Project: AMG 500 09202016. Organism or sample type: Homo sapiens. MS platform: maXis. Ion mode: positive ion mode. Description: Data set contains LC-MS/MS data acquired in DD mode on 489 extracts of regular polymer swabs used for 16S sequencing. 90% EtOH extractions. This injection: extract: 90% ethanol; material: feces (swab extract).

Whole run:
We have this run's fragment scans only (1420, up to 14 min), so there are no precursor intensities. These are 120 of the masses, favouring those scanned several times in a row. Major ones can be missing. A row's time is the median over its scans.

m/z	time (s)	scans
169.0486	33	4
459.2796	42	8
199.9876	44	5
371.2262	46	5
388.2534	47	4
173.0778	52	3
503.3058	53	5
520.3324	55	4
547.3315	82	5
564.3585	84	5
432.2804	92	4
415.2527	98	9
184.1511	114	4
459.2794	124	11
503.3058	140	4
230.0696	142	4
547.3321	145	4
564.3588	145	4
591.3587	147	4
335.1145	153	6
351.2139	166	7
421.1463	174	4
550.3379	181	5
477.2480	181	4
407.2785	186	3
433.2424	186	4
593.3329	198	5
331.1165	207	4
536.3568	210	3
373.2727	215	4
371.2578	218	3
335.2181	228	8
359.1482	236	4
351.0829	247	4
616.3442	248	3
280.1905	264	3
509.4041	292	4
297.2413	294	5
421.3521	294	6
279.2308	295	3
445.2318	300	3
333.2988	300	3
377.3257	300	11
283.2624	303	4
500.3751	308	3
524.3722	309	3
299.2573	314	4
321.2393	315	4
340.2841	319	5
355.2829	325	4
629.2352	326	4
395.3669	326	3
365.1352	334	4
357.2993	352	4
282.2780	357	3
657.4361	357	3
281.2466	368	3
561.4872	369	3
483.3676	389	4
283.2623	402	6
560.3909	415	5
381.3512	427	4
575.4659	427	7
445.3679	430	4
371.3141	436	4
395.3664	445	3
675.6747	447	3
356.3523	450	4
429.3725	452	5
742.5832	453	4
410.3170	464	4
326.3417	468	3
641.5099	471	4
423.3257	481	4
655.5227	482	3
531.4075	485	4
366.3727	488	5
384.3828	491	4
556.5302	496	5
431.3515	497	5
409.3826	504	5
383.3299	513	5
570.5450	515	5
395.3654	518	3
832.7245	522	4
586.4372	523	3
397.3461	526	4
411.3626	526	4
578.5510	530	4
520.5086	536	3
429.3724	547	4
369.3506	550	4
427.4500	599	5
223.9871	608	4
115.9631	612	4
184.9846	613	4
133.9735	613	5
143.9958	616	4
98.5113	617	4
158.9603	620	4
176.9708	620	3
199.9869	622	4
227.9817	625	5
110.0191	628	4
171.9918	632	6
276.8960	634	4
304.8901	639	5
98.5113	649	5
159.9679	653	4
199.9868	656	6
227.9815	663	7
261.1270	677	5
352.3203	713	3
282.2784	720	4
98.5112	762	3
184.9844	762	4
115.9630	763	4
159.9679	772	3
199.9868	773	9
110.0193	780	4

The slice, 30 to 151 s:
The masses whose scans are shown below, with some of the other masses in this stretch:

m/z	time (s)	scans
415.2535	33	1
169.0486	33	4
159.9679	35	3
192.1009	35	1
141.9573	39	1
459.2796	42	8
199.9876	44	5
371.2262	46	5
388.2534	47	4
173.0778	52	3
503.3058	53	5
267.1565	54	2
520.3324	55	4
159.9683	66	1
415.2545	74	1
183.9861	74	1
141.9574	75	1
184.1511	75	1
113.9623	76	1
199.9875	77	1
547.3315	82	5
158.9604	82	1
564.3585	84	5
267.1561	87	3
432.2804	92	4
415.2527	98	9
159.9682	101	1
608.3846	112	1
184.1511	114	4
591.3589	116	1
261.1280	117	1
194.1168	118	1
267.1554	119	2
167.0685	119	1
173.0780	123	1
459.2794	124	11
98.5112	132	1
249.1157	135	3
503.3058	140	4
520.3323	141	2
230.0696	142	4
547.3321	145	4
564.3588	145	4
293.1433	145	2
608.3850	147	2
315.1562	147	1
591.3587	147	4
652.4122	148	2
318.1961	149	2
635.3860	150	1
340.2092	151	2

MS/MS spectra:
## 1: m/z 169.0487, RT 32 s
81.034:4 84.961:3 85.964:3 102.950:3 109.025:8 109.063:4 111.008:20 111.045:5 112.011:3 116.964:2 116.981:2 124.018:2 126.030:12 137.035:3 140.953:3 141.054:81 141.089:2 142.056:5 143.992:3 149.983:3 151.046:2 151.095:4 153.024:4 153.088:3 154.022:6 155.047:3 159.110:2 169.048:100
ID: Ion C8H9O4+, likely [M+H]+ of C8H8O4; structure open.
Candidates for C8H8O4 [M+H]+, with the chance of each:
- 2,6-Dimethoxyquinone, COC1=CC(=O)C=C(OC)C1=O: 26%
- 3-hydroxy-4-methoxy-6-oxocyclohexa-2,4-diene-1-carbaldehyde, COC1=CC(=O)C(C=O)C=C1O: 8%
- other: 66%
Fragment ions:
- 126.030 C6H6O3+•
- 141.054 C7H9O3+ (loss of CO)
- 169.048 C8H9O4+ (precursor)

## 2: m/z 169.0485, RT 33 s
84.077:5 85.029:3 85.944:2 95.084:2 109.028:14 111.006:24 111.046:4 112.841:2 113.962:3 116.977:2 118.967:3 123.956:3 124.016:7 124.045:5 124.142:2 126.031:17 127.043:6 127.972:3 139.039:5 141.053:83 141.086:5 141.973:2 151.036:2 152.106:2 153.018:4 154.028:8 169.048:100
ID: Ion C8H9O4+, likely [M+H]+ of C8H8O4; structure open.
Fragment ions:
- 109.028 C6H5O2+ (loss of C2H4O2)
- 111.006 C5H3O3+ (loss of C3H6O)
- 126.031 C6H6O3+•
- 139.039 C7H7O3+ (loss of CH2O)
- 141.053 C7H9O3+ (loss of CO)
- 169.048 C8H9O4+ (precursor)

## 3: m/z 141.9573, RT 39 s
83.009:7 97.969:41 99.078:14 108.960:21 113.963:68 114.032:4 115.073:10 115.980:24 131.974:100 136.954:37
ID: Likely inorganic or metal-containing ion.

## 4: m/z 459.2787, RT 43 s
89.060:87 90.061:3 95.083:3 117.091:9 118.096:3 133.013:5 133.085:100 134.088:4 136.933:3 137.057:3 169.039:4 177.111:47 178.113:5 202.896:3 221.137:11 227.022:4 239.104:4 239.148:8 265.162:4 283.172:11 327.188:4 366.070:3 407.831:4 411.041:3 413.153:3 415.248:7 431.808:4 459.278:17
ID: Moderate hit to decaethylene glycol, OCCOCCOCCOCCOCCOCCOCCOCCOCCOCCO; C20H42O11 as [M+H]+. The formula is firmer than the structure. Class: Organic oxygen compounds / Organooxygen compounds.
Fragment ions:
- 89.060 C4H9O2+
- 117.091 C6H13O2+
- 133.085 C6H13O3+
- 177.111 C8H17O4+
- 221.137 C10H21O5+
- 239.148 C10H23O6+
- 265.162 C12H25O6+
- 283.172 C12H27O7+
- 459.278 C20H43O11+ (precursor)

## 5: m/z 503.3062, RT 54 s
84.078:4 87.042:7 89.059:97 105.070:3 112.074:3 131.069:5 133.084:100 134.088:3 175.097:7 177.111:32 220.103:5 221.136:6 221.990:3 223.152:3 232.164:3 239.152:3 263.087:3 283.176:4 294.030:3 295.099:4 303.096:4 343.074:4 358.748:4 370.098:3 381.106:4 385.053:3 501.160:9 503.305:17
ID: [M+H]+ of C22H46O12: undecaethylene glycol, OCCOCCOCCOCCOCCOCCOCCOCCOCCOCCOCCO. Likely class: Organooxygen compounds.
Candidates for C22H46O12 [M+H]+, with the chance of each:
- undecaethylene glycol, OCCOCCOCCOCCOCCOCCOCCOCCOCCOCCOCCO: 92%
- other: 8%
Fragment ions:
- 89.059 C4H9O2+ (piece *CCOCCO)
- 131.069 C6H11O3+
- 133.084 C6H13O3+ (piece *CCOCCOCCO)
- 177.111 C8H17O4+ (piece *CCOCCOCCOCCO)
- 221.136 C10H21O5+ (piece *CCOCCOCCOCCOCCO)
- 503.305 C22H47O12+ (precursor)

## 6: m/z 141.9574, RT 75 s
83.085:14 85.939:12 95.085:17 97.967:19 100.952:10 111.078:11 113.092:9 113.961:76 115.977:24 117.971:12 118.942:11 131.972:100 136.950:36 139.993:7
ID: Likely inorganic or metal-containing ion.

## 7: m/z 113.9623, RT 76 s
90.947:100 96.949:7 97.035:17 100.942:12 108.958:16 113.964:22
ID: Probably not a sample metabolite as such: iron adduct ion, FeC2H4NO+. A better scan would help confirm this.

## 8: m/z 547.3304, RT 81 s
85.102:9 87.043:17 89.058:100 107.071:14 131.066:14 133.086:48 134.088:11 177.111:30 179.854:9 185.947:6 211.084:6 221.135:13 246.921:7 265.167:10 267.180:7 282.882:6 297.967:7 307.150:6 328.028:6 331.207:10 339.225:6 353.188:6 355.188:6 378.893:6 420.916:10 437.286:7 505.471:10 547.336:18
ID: [M+H]+ of C24H50O13, probably dodecaethylene glycol, OCCOCCOCCOCCOCCOCCOCCOCCOCCOCCOCCOCCO. Likely class: Organooxygen compounds.
Candidates for C24H50O13 [M+H]+, with the chance of each:
- dodecaethylene glycol, OCCOCCOCCOCCOCCOCCOCCOCCOCCOCCOCCOCCO: 83%
- OCCOCCOCCOCCOCCOCCCCOCCOCCOCCOCCOCCOO: 5%
- other: 12%
Fragment ions:
- 87.043 C4H7O2+
- 89.058 C4H9O2+ (piece *CCOCCO)
- 133.086 C6H13O3+ (piece *CCOCCOCCO)
- 177.111 C8H17O4+ (piece *CCOCCOCCOCCO)
- 221.135 C10H21O5+ (piece *CCOCCOCCOCCOCCO)

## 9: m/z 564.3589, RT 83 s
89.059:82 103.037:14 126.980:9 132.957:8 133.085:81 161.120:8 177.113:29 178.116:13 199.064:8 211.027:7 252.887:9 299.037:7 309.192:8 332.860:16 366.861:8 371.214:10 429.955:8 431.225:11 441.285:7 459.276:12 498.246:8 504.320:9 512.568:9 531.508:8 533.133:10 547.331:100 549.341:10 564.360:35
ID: Appears at about the same time as scan 8, and together they fit one molecule, C24H50O13, as [M+H]+ there and [M+NH4]+ here. So this ion is probably C24H54NO13+.
Fragment ions:
- 89.059 C4H9O2+
- 103.037 C4H7O3+
- 133.085 C6H13O3+
- 177.113 C11H15NO+•
- 459.276 C20H43O11+
- 547.331 C24H51O13+ (loss of NH3)
- 564.360 C24H54NO13+ (precursor)

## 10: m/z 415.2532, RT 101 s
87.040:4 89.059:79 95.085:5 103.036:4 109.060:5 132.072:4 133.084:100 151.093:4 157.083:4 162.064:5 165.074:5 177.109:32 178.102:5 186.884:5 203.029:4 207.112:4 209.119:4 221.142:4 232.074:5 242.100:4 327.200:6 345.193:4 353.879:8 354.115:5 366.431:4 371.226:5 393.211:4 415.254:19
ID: [M+H]+ of C18H38O10, probably Nonaethylene glycol, OCCOCCOCCOCCOCCOCCOCCOCCOCCO. A better scan would help confirm this.
Candidates for C18H38O10 [M+H]+, with the chance of each:
- Nonaethylene glycol, OCCOCCOCCOCCOCCOCCOCCOCCOCCO: 74%
- OCCOCCOCCOCC(COCCO)COCCOCCOCCO: 3%
- OCCOCCOCCOCCOCCOCC(O)CCC(CO)(CO)CO: 3%
- other: 20%
Fragment ions:
- 89.059 C4H9O2+ (piece *CCOCCO)
- 95.085 C7H11+
- 133.084 C6H13O3+ (piece *CCOCCOCCO)
- 165.074 C6H13O5+
- 327.200 C14H31O8+ (piece *OCCOCCOCCOCCOCCOCCOCCO)
- 371.226 C16H35O9+ (loss of C2H4O)
- 415.254 C18H39O10+ (precursor)

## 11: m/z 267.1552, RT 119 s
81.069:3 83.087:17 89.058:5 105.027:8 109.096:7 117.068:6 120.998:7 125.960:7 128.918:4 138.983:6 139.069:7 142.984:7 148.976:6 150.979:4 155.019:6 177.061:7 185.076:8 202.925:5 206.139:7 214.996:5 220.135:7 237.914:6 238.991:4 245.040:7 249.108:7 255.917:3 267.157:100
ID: Small ions: 89.058 C4H9O2+, 81.069 C6H9+. Formula: undetermined. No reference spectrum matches.

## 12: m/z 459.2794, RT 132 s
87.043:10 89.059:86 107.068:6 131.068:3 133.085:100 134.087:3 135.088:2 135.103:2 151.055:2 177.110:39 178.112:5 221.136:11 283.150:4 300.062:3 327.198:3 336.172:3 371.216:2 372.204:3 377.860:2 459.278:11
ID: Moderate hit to decaethylene glycol, C(COCCOCCOCCOCCOCCOCCO)OCCOCCOCCO; C20H42O11 as [M+H]+. The formula is firmer than the structure. Compound class: Organooxygen compounds.
Fragment ions:
- 87.043 C4H7O2+
- 89.059 C4H9O2+
- 107.068 C4H11O3+
- 131.068 C6H11O3+
- 133.085 C6H13O3+
- 177.110 C8H17O4+
- 221.136 C10H21O5+
- 327.198 C14H31O8+
- 459.278 C20H43O11+ (precursor)

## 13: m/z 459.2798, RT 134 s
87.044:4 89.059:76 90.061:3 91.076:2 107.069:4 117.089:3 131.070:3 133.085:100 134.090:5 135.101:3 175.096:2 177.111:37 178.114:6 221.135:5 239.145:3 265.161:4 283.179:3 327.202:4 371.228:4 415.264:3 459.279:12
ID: Tentative: decaethylene glycol (C20H42O11, [M+H]+), OCCOCCOCCOCCOCCOCCOCCOCCOCCOCCO, or a close isomer. (Organic oxygen compounds / Organooxygen compounds).
Fragment ions:
- 87.044 C4H7O2+
- 89.059 C4H9O2+
- 107.069 C4H11O3+
- 117.089 C6H13O2+
- 131.070 C6H11O3+
- 133.085 C6H13O3+
- 135.101 C6H15O3+
- 177.111 C8H17O4+
- 459.279 C20H43O11+ (precursor)

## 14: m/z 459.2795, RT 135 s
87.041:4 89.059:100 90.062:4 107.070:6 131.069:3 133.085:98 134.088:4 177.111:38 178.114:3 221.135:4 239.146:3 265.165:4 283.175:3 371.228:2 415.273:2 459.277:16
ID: Level 3: C20H42O11 | [M+H]+ | decaethylene glycol or isomer | OCCOCCOCCOCCOCCOCCOCCOCCOCCOCCO. Belongs to Organooxygen compounds.
Fragment ions:
- 89.059 C4H9O2+
- 107.070 C4H11O3+
- 131.069 C6H11O3+
- 133.085 C6H13O3+
- 177.111 C8H17O4+
- 239.146 C10H23O6+
- 459.277 C20H43O11+ (precursor)

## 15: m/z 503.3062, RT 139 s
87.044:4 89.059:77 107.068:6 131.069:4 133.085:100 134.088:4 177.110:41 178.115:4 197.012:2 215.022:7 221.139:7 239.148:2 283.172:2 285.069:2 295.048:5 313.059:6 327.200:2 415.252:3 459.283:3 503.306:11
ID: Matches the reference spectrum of undecaethylene glycol. Formula C22H46O12, ion [M+H]+, structure OCCOCCOCCOCCOCCOCCOCCOCCOCCOCCOCCO. Isomers are not excluded. Belongs to Organooxygen compounds.
Fragment ions:
- 87.044 C4H7O2+
- 89.059 C4H9O2+ (piece *CCOCCO)
- 131.069 C6H11O3+
- 133.085 C6H13O3+ (piece *CCOCCOCCO)
- 177.110 C8H17O4+ (piece *CCOCCOCCOCCO)
- 239.148 C10H23O6+ (piece *OCCOCCOCCOCCOCCO)
- 283.172 C12H27O7+ (piece *OCCOCCOCCOCCOCCOCCO)
- 327.200 C14H31O8+ (piece *OCCOCCOCCOCCOCCOCCOCCO)
- 503.306 C22H47O12+ (precursor)

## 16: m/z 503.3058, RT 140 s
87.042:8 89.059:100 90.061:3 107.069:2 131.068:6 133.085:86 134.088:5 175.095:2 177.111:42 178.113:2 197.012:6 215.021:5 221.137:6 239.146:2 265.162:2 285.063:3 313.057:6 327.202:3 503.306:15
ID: undecaethylene glycol, C22H46O12, [M+H]+, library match (level 2). SMILES OCCOCCOCCOCCOCCOCCOCCOCCOCCOCCOCCO Regioisomers cannot be ruled out by MS2. Class: Organooxygen compounds.
Fragment ions:
- 87.042 C4H7O2+
- 89.059 C4H9O2+ (piece *CCOCCO)
- 107.069 C4H11O3+ (piece *OCCOCCO)
- 133.085 C6H13O3+ (piece *CCOCCOCCO)
- 175.095 C8H15O4+
- 177.111 C8H17O4+ (piece *CCOCCOCCOCCO)
- 221.137 C10H21O5+ (piece *CCOCCOCCOCCOCCO)
- 239.146 C10H23O6+ (piece *OCCOCCOCCOCCOCCO)
- 265.162 C12H25O6+ (piece *CCOCCOCCOCCOCCOCCO)
- 503.306 C22H47O12+ (precursor)

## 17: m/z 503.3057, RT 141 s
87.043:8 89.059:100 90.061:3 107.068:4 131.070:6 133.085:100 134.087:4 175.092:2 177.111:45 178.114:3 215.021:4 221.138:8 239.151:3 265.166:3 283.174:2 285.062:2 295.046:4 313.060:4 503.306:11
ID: Neutral formula C22H46O12 ([M+H]+); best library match undecaethylene glycol, SMILES OCCOCCOCCOCCOCCOCCOCCOCCOCCOCCOCCO. (Organic oxygen compounds > Organooxygen compounds).
Fragment ions:
- 87.043 C4H7O2+
- 89.059 C4H9O2+ (piece *CCOCCO)
- 131.070 C6H11O3+
- 133.085 C6H13O3+ (piece *CCOCCOCCO)
- 177.111 C8H17O4+ (piece *CCOCCOCCOCCO)
- 283.174 C12H27O7+ (piece *OCCOCCOCCOCCOCCOCCO)
- 503.306 C22H47O12+ (precursor)

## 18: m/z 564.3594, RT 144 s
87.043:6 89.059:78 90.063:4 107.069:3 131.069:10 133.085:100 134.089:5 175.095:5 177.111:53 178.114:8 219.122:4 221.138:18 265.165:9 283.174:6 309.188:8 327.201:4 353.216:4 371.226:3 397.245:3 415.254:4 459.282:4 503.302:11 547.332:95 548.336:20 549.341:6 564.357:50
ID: [M+NH4]+ of C24H50O13: dodecaethylene glycol, OCCOCCOCCOCCOCCOCCOCCOCCOCCOCCOCCOCCO. Likely class: Organooxygen compounds.
Candidates for C24H50O13 [M+NH4]+, with the chance of each:
- dodecaethylene glycol, OCCOCCOCCOCCOCCOCCOCCOCCOCCOCCOCCOCCO: 97%
- other: 3%
Fragment ions:
- 87.043 C4H7O2+
- 89.059 C4H9O2+ (piece *CCOCCO)
- 131.069 C6H11O3+
- 133.085 C6H13O3+ (piece *CCOCCOCCO)
- 175.095 C8H15O4+
- 177.111 C8H17O4+ (piece *CCOCCOCCOCCO)
- 219.122 C10H19O5+
- 221.138 C10H21O5+ (piece *CCOCCOCCOCCOCCO)
- 283.174 C12H27O7+ (piece *OCCOCCOCCOCCOCCOCCO)
- 309.188 C14H29O7+ (piece *CCOCCOCCOCCOCCOCCOCCO)
- 503.302 C22H47O12+ (piece *OCCOCCOCCOCCOCCOCCOCCOCCOCCOCCOCCO)
- 564.357 C24H54NO13+ (precursor)

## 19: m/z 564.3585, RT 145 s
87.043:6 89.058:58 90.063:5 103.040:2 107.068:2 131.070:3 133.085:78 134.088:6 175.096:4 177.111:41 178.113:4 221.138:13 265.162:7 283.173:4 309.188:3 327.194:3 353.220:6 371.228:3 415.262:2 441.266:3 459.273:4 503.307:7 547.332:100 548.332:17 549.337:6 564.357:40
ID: [M+NH4]+ of C24H50O13: dodecaethylene glycol, OCCOCCOCCOCCOCCOCCOCCOCCOCCOCCOCCOCCO. Likely class: Organooxygen compounds.
Candidates for C24H50O13 [M+NH4]+, with the chance of each:
- dodecaethylene glycol, OCCOCCOCCOCCOCCOCCOCCOCCOCCOCCOCCOCCO: 97%
- other: 3%
Fragment ions:
- 87.043 C4H7O2+
- 89.058 C4H9O2+ (piece *CCOCCO)
- 133.085 C6H13O3+ (piece *CCOCCOCCO)
- 175.096 C8H15O4+
- 177.111 C8H17O4+ (piece *CCOCCOCCOCCO)
- 221.138 C10H21O5+ (piece *CCOCCOCCOCCOCCO)
- 265.162 C12H25O6+ (piece *CCOCCOCCOCCOCCOCCO)
- 564.357 C24H54NO13+ (precursor)

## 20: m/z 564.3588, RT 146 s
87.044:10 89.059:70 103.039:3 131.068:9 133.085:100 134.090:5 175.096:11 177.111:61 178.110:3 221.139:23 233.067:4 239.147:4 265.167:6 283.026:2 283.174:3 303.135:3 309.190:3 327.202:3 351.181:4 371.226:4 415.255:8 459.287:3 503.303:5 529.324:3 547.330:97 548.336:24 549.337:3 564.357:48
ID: The ion is C24H54NO13+. Likely class: Organooxygen compounds.
Fragment ions:
- 87.044 C4H7O2+
- 89.059 C4H9O2+
- 133.085 C6H13O3+
- 177.111 C8H17O4+
- 221.139 C13H19NO2+•
- 239.147 C10H23O6+
- 503.303 C22H47O12+ (loss of C2H7NO)
- 547.330 C24H51O13+ (loss of NH3)
- 564.357 C24H54NO13+ (precursor)

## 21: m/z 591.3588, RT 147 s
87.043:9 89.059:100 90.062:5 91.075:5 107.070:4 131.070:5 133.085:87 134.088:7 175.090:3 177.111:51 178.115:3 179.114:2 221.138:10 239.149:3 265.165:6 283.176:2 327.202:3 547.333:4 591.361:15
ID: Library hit: HO-PEG13-OH; C26H54O14; [M+H]+; OCCOCCOCCOCCOCCOCCOCCOCCOCCOCCOCCOCCOCCO.
Fragment ions:
- 87.043 C4H7O2+
- 89.059 C4H9O2+ (piece *CCOCCO)
- 131.070 C6H11O3+
- 133.085 C6H13O3+ (piece *CCOCCOCCO)
- 177.111 C8H17O4+ (piece *CCOCCOCCOCCO)
- 591.361 C26H55O14+ (precursor)

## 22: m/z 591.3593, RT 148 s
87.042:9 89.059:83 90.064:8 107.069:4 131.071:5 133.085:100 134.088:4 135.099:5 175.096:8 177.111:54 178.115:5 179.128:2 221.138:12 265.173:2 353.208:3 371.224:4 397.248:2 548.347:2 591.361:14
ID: Level 3: C26H54O14 | [M+H]+ | HO-PEG13-OH or isomer | OCCOCCOCCOCCOCCOCCOCCOCCOCCOCCOCCOCCOCCO.
Fragment ions:
- 89.059 C4H9O2+
- 133.085 C6H13O3+
- 175.096 C8H15O4+
- 177.111 C8H17O4+
- 221.138 C10H21O5+

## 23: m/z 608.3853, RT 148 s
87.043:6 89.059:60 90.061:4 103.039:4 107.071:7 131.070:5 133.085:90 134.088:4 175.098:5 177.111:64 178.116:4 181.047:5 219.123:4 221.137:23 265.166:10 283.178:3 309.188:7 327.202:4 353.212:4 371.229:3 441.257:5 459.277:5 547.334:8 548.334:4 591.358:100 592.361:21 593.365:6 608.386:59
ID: Elutes with scan 21, and together they fit one molecule, C26H54O14, as [M+H]+ there and [M+NH4]+ here. So this ion is probably C26H58NO14+.
Fragment ions:
- 87.043 C4H7O2+
- 89.059 C4H9O2+
- 131.070 C6H11O3+
- 133.085 C6H13O3+
- 177.111 C8H17O4+
- 221.137 C10H21O5+
- 309.188 C14H29O7+
- 459.277 C20H43O11+
- 591.358 C26H55O14+ (loss of NH3)
- 608.386 C26H58NO14+ (precursor)

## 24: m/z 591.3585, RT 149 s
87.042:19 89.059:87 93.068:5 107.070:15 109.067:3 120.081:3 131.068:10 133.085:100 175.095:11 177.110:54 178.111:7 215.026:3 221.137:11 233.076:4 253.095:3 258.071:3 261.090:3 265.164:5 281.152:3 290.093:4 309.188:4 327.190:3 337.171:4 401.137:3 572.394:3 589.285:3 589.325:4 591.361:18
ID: [M+H]+ of C26H54O14: HO-PEG13-OH, OCCOCCOCCOCCOCCOCCOCCOCCOCCOCCOCCOCCOCCO. Likely class: Organooxygen compounds.
Candidates for C26H54O14 [M+H]+, with the chance of each:
- HO-PEG13-OH, OCCOCCOCCOCCOCCOCCOCCOCCOCCOCCOCCOCCOCCO: 92%
- other: 8%
Fragment ions:
- 89.059 C4H9O2+ (piece *CCOCCO)
- 133.085 C6H13O3+ (piece *CCOCCOCCO)
- 175.095 C8H15O4+
- 177.110 C8H17O4+ (piece *CCOCCOCCOCCO)
- 221.137 C10H21O5+ (piece *CCOCCOCCOCCOCCO)
- 265.164 C12H25O6+ (piece *CCOCCOCCOCCOCCOCCO)

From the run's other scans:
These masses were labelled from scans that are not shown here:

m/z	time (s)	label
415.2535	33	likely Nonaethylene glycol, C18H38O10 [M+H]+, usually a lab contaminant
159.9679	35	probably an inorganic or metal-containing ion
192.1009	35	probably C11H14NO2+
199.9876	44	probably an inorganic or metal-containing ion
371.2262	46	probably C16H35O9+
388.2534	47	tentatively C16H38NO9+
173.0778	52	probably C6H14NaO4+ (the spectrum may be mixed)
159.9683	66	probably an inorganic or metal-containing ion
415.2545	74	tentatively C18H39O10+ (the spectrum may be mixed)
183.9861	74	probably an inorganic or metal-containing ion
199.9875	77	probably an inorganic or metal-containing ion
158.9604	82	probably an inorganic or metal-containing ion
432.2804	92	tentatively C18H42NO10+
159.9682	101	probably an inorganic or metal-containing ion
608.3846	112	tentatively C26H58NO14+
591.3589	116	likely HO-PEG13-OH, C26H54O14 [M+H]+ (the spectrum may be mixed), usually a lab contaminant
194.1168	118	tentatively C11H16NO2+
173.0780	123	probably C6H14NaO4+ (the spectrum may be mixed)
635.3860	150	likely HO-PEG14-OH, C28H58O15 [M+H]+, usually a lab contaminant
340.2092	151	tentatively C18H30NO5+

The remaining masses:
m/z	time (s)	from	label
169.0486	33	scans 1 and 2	probably C8H8O4 [M+H]+
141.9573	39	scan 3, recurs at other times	probably an inorganic or metal-containing ion (perhaps background, or a peak's tail)
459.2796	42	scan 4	tentatively decaethylene glycol or an isomer, C20H42O11 [M+H]+, usually a lab contaminant
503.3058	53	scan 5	undecaethylene glycol, C22H46O12 [M+H]+, usually a lab contaminant
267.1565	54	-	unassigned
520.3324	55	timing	probably [M+NH4]+ of the molecule that gives 503.3058 (undecaethylene glycol), usually a lab contaminant
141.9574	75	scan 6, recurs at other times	probably an inorganic or metal-containing ion (perhaps background, or a peak's tail)
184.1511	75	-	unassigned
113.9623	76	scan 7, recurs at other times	probably an iron adduct ion (perhaps background, or a peak's tail)
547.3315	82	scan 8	likely dodecaethylene glycol, C24H50O13 [M+H]+, usually a lab contaminant
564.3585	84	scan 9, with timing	probably [M+NH4]+ of the molecule that gives 547.3315 (likely dodecaethylene glycol), usually a lab contaminant
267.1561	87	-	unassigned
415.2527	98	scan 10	likely Nonaethylene glycol, C18H38O10 [M+H]+, usually a lab contaminant
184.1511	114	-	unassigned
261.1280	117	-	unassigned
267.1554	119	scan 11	unassigned
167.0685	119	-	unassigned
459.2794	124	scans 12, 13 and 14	tentatively decaethylene glycol or an isomer, C20H42O11 [M+H]+, usually a lab contaminant
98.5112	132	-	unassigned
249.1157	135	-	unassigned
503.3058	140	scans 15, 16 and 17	putatively undecaethylene glycol, C22H46O12 [M+H]+, usually a lab contaminant
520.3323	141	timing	probably [M+NH4]+ of the molecule that gives 503.3058 (putatively undecaethylene glycol), usually a lab contaminant
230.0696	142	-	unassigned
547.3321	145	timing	probably [M+H]+ of the molecule that gives 564.3588 (dodecaethylene glycol), usually a lab contaminant
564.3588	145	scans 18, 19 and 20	dodecaethylene glycol, C24H50O13 [M+NH4]+, usually a lab contaminant
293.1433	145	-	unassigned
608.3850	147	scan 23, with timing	probably [M+NH4]+ of the molecule that gives 591.3587 (putatively HO-PEG13-OH), usually a lab contaminant
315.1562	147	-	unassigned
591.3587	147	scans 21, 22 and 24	putatively HO-PEG13-OH, C26H54O14 [M+H]+, usually a lab contaminant
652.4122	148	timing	probably [M+NH4]+ of the molecule that gives 635.3860 (likely HO-PEG14-OH), usually a lab contaminant
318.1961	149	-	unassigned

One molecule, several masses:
- At 53 s, 2 masses probably come from one molecule, undecaethylene glycol (C22H46O12), usually a lab contaminant: 503.3058 [M+H]+ and 520.3324 [M+NH4]+.
- At 82 s, 2 masses probably come from one molecule, likely dodecaethylene glycol (C24H50O13), usually a lab contaminant: 547.3315 [M+H]+ and 564.3585 [M+NH4]+.
- At 140 s, 2 masses probably come from one molecule, putatively undecaethylene glycol (C22H46O12), usually a lab contaminant: 503.3058 [M+H]+ and 520.3323 [M+NH4]+.
- At 145 s, 2 masses probably come from one molecule, dodecaethylene glycol (C24H50O13), usually a lab contaminant: 564.3588 [M+NH4]+ and 547.3321 [M+H]+.
- At 147 s, 2 masses probably come from one molecule, putatively HO-PEG13-OH (C26H54O14), usually a lab contaminant: 591.3587 [M+H]+ and 608.3850 [M+NH4]+.
- At 150 s, 2 masses probably come from one molecule, likely HO-PEG14-OH (C28H58O15), usually a lab contaminant: 635.3860 [M+H]+ and 652.4122 [M+NH4]+.